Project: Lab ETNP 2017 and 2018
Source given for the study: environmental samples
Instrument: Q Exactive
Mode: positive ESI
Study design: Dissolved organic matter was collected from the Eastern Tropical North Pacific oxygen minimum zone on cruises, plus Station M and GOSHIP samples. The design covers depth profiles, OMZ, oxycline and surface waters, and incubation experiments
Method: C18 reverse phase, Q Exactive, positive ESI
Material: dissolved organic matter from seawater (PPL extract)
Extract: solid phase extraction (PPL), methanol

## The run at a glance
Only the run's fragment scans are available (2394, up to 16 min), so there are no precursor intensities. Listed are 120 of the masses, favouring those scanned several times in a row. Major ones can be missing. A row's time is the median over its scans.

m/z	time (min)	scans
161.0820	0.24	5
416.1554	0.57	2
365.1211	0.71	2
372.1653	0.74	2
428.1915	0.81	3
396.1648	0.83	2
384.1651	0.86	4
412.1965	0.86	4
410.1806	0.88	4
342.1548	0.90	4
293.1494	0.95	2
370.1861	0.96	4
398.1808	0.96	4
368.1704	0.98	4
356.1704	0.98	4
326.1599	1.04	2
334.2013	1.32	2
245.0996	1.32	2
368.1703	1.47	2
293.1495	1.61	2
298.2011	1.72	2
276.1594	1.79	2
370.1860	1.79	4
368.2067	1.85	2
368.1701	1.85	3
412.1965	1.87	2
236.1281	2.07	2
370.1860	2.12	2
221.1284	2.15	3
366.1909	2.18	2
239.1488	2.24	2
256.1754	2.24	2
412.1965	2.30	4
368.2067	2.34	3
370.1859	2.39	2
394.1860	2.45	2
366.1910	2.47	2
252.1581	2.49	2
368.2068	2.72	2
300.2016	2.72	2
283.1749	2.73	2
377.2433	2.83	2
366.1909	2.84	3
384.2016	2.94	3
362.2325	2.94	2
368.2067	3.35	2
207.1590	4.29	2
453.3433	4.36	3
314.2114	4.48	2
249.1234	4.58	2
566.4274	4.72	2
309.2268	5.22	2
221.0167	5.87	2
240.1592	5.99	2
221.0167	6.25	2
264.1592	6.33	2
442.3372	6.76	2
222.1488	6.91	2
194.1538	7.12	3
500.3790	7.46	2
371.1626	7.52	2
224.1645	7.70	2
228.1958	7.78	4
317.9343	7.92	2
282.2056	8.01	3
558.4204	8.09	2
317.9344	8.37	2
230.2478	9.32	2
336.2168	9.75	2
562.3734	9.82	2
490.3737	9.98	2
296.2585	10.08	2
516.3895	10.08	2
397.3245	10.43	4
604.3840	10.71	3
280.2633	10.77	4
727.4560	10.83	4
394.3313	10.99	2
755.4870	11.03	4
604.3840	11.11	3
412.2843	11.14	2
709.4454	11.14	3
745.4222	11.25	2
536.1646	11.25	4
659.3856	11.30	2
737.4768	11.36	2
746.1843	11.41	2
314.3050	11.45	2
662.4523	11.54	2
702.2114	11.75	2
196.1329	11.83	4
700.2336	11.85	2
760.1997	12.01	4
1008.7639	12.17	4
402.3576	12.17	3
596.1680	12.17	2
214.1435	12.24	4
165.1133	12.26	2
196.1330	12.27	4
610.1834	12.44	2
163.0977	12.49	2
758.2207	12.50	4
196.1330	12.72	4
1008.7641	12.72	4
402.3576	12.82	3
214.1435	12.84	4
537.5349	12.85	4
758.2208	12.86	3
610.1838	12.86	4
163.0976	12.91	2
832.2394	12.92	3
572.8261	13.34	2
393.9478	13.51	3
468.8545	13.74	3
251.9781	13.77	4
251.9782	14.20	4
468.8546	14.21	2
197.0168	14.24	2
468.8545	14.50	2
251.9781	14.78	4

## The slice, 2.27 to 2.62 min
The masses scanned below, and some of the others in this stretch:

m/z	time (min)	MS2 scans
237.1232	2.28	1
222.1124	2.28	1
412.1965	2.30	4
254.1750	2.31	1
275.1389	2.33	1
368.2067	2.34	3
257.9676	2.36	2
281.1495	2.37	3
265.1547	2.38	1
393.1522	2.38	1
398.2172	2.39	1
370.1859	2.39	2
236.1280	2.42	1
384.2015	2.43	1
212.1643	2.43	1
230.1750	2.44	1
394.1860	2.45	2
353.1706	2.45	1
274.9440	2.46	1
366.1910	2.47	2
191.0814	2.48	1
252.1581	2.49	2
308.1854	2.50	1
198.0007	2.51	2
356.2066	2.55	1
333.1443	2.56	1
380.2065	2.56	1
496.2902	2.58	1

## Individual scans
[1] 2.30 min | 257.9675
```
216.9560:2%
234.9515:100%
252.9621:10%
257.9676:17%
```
Likely inorganic or metal-containing ion.

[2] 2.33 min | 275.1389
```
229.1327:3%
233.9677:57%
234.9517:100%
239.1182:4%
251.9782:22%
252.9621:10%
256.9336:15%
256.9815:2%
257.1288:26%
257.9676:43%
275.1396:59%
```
Best ion formula, uncertain: C15H19N2O3+. Another ion of the same compound would help confirm this. Much of the strong signal is not assigned to this ion.

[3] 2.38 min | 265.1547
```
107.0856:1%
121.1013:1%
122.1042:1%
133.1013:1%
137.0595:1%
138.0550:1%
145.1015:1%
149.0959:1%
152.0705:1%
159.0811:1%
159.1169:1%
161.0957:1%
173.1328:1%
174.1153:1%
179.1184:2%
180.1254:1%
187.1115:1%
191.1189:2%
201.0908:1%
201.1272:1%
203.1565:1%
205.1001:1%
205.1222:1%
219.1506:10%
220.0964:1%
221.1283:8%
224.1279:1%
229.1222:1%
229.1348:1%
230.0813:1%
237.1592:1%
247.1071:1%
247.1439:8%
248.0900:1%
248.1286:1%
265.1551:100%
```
The ion is C14H21N2O3+.
Peaks: 107.0856 C8H11+; 121.1013 C9H13+; 133.1013 C10H13+; 137.0595 C8H9O2+; 138.0550 C7H8NO2+; 145.1015 C11H13+; 149.0959 C10H13O+; 152.0705 C8H10NO2+; 159.0811 C11H11O+; 159.1169 C12H15+; 161.0957 C11H13O+; 173.1328 C13H17+ (CH4N2O3 lost); 179.1184 C10H15N2O+ (C4H6O2 lost); 180.1254 C10H16N2O+•; 187.1115 C13H15O+ (CH6N2O2 lost); 201.0908 C13H13O2+; 205.1222 C13H17O2+ (CH4N2O lost); 220.0964 C12H14NO3+ (C2H7N lost); 221.1283 C12H17N2O2+ (C2H4O lost); 224.1279 C12H18NO3+ (C2H3N lost); 237.1592 C13H21N2O2+ (CO lost); 247.1439 C14H19N2O2+ (H2O lost); 248.1286 C14H18NO3+ (NH3 lost); 265.1551 C14H21N2O3+ (precursor)

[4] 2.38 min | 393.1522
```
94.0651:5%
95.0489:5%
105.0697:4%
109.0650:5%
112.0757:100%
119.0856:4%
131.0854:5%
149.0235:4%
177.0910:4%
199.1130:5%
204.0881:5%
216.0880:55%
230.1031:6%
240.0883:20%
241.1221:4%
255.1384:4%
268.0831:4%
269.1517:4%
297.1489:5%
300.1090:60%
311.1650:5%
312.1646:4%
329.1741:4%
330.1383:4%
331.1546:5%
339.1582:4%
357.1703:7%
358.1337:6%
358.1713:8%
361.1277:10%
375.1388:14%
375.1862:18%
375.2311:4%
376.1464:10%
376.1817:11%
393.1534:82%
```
Low-mass fragments fit 112.0757 C6H10NO+, 109.0650 C7H9O+, 94.0651 C6H8N+. No formula scored well. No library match.

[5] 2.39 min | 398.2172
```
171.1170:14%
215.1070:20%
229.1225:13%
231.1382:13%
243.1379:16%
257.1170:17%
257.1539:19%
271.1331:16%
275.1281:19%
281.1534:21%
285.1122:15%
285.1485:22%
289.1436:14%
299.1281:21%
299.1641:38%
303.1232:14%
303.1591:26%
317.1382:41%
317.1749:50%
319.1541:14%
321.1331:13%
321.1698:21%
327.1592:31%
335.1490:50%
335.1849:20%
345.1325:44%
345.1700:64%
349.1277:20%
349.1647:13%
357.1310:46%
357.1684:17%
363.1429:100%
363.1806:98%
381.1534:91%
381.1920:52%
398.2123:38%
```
Ion C20H32NO7+, likely [M+NH4]+ of C20H28O7; structure open.
Peaks: 171.1170 C13H15+; 215.1070 C14H15O2+; 231.1382 C15H19O2+; 257.1539 C17H21O2+; 271.1331 C17H19O3+; 281.1534 C19H21O2+; 285.1122 C17H17O4+; 285.1485 C18H21O3+; 289.1436 C17H21O4+; 299.1281 C18H19O4+; 299.1641 C19H23O3+; 303.1232 C17H19O5+; 303.1591 C18H23O4+; 317.1382 C18H21O5+; 317.1749 C19H25O4+; 319.1541 C18H23O5+; 321.1331 C17H21O6+; 321.1698 C18H25O5+ (C2H7NO2 lost); 327.1592 C20H23O4+; 335.1490 C18H23O6+; 335.1849 C19H27O5+ (CH5NO2 lost); 345.1700 C20H25O5+ (2 H2O + NH3 lost); 349.1647 C19H25O6+; 363.1806 C20H27O6+ (H2O + NH3 lost); 381.1920 C20H29O7+ (NH3 lost)

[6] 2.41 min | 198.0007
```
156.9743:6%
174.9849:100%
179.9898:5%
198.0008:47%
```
Likely metal adduct ion.

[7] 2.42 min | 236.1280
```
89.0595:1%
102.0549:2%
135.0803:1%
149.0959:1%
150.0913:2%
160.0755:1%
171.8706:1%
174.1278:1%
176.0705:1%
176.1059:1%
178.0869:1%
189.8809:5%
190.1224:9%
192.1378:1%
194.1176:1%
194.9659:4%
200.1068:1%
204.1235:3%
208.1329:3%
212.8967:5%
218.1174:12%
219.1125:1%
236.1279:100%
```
Ion C13H18NO3+, likely [M+H]+ of C13H17NO3; structure open.
Structure candidates for C13H17NO3 [M+H]+, most likely first: Virosine B, O=C1C=C2CC3C(O)CC2(O1)C1CCCCN31: 0.26; Cc1cc(N(C)C)c(O)c2c1CC(C)OC2=O: 0.05; O=C1C=C2CC(O)C3CC2(O1)C1CCCCN31: 0.05; not listed: 0.64
Peaks: 102.0549 C4H8NO2+; 135.0803 C9H11O+; 149.0959 C10H13O+ (C3H5NO2 lost); 150.0913 C9H12NO+ (C4H6O2 lost); 160.0755 C10H10NO+ (C3H8O2 lost); 174.1278 C12H16N+ (CH2O3 lost); 176.0705 C10H10NO2+ (C3H8O lost); 178.0869 C10H12NO2+ (C3H6O lost); 190.1224 C12H16NO+ (CH2O2 lost); 192.1378 C12H18NO+ (CO2 lost); 194.1176 C11H16NO2+ (C2H2O lost); 200.1068 C13H14NO+ (2 H2O lost); 208.1329 C12H18NO2+ (CO lost); 218.1174 C13H16NO2+ (H2O lost); 236.1279 C13H18NO3+ (precursor)

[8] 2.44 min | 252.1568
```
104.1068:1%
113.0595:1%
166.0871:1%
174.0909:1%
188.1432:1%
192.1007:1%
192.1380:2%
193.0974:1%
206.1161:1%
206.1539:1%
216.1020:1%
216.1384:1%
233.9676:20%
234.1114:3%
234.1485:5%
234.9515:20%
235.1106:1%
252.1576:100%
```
The ion is C12H23NNaO3+. Another ion of the same compound would help confirm this.

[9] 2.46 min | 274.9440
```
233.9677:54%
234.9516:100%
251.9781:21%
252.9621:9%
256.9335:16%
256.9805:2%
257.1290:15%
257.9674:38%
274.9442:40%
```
Likely inorganic or metal-containing ion.

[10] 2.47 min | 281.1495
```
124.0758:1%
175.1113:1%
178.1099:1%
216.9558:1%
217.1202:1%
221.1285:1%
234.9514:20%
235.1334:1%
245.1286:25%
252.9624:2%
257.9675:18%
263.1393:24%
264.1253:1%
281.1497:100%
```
The ion is C14H21N2O4+. A better scan would help confirm this.
Peaks: 245.1286 C14H17N2O2+ (2 H2O lost); 263.1393 C14H19N2O3+ (H2O lost); 281.1497 C14H21N2O4+ (precursor)

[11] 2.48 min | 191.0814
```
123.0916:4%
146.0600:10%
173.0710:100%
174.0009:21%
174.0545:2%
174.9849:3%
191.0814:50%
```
Ion C10H11N2O2+, likely [M+H]+ of C10H10N2O2; structure open.
Structure candidates for C10H10N2O2 [M+H]+, most likely first: Procodazole, O=C(O)CCc1nc2ccccc2[nH]1: 0.33; 2-[(1S)-1-hydroxyethyl]-1H-quinazolin-4-one, CC(O)c1nc(O)c2ccccc2n1: 0.04; not listed: 0.63
Peaks: 146.0600 C9H8NO+ (CH3NO lost); 173.0710 C10H9N2O+ (H2O lost); 191.0814 C10H11N2O2+ (precursor)

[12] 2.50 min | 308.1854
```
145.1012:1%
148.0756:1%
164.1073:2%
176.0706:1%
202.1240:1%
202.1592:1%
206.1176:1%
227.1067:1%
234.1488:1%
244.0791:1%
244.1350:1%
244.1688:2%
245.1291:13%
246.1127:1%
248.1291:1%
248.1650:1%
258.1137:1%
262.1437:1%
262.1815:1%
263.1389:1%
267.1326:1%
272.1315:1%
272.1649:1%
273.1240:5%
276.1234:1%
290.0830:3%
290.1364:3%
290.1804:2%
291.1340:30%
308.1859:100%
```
Best ion formula, uncertain: C17H26NO4+.

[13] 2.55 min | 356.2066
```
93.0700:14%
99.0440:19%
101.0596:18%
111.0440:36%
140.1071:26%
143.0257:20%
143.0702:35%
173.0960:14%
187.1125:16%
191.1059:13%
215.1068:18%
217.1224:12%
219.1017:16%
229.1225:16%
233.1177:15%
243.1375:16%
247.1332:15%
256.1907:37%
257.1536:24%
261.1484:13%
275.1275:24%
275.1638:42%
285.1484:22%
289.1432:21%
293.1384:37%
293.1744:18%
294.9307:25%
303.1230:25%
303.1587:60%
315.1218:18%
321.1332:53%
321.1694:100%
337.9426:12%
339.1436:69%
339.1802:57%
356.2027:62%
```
Mass differences fit NH3 to 339.1802, H2O + NH3 to 321.1694. Low-mass fragments fit 143.0702 C7H11O3+, 140.1071 C8H14NO+, 111.0440 C6H7O2+, 101.0596 C5H9O2+, 99.0440 C5H7O2+, 93.0700 C7H9+. No formula scored well. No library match.

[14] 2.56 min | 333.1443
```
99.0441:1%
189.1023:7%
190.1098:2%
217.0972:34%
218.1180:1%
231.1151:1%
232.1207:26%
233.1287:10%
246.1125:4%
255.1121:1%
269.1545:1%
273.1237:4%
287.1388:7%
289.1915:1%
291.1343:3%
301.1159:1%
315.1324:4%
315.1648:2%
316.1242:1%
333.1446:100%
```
Best ion formula, uncertain: C17H21N2O5+.
Peaks: 189.1023 C11H13N2O+; 217.0972 C12H13N2O2+; 232.1207 C13H16N2O2+•; 233.1287 C13H17N2O2+; 246.1125 C14H16NO3+ (C3H5NO2 lost); 273.1237 C15H17N2O3+ (C2H4O2 lost); 287.1388 C16H19N2O3+ (CH2O2 lost); 291.1343 C15H19N2O4+ (C2H2O lost); 333.1446 C17H21N2O5+ (precursor)

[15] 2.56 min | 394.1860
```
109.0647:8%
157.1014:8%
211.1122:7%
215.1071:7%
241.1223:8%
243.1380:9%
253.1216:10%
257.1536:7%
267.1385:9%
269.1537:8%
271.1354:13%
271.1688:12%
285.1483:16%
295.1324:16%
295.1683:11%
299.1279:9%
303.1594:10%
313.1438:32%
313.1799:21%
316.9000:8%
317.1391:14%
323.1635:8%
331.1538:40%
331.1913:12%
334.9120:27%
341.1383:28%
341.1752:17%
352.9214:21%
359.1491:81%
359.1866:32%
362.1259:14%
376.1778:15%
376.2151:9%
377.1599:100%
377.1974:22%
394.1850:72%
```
The ion is C20H28NO7+.
Peaks: 109.0647 C7H9O+; 157.1014 C12H13+; 211.1122 C15H15O+; 215.1071 C14H15O2+; 241.1223 C16H17O2+; 243.1380 C16H19O2+; 253.1216 C17H17O2+; 257.1536 C17H21O2+; 267.1385 C18H19O2+; 269.1537 C18H21O2+; 271.1688 C18H23O2+; 285.1483 C18H21O3+; 295.1324 C19H19O3+; 299.1279 C18H19O4+; 303.1594 C18H23O4+ (C2H5NO3 lost); 313.1438 C19H21O4+; 317.1391 C18H21O5+ (C2H7NO2 lost); 331.1538 C19H23O5+ (CH5NO2 lost); 341.1383 C20H21O5+ (2 H2O + NH3 lost); 359.1491 C20H23O6+ (H2O + NH3 lost); 377.1599 C20H25O7+ (NH3 lost); 394.1850 C20H28NO7+ (precursor)

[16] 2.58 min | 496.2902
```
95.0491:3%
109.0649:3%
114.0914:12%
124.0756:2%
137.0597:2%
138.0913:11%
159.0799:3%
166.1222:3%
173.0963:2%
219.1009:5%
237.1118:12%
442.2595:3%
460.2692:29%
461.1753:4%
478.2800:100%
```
The ion is C26H42NO8+.
Peaks: 114.0914 C6H12NO+; 138.0913 C8H12NO+; 219.1009 C13H15O3+; 237.1118 C13H17O4+; 460.2692 C26H38NO6+ (2 H2O lost); 478.2800 C26H40NO7+ (H2O lost)

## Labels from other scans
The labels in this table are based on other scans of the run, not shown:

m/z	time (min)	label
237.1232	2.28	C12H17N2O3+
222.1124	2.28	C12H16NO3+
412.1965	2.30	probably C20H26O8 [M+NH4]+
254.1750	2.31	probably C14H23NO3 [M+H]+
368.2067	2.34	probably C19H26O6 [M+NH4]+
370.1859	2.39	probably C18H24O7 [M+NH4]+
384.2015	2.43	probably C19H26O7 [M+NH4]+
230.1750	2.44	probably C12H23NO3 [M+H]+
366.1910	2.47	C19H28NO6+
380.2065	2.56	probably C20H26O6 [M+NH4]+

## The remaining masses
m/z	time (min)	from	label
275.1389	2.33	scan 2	tentatively C15H19N2O3+ (the spectrum may be mixed)
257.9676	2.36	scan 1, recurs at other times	probably an inorganic or metal-containing ion (perhaps background, or a peak's tail)
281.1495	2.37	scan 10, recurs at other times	probably C14H21N2O4+ (perhaps background, or a peak's tail)
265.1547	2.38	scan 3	C14H21N2O3+
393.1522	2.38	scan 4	no label
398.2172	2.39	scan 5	probably C20H28O7 [M+NH4]+
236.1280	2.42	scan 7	probably C13H17NO3 [M+H]+
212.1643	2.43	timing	probably [M+H-H2O]+ of the molecule that gives 230.1750 (C12H23NO3)
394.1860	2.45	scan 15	C20H28NO7+
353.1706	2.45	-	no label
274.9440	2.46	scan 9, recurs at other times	probably an inorganic or metal-containing ion (perhaps background, or a peak's tail)
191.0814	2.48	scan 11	probably C10H10N2O2 [M+H]+
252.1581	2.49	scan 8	probably C12H23NNaO3+
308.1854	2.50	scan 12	tentatively C17H26NO4+
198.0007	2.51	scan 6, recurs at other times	probably a metal adduct ion (perhaps background, or a peak's tail)
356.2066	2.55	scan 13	no label
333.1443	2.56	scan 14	tentatively C17H21N2O5+
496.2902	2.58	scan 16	C26H42NO8+

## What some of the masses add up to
- At 2.44 min, 2 masses probably come from one molecule, C12H23NO3: 230.1750 [M+H]+ and 212.1643 [M+H-H2O]+.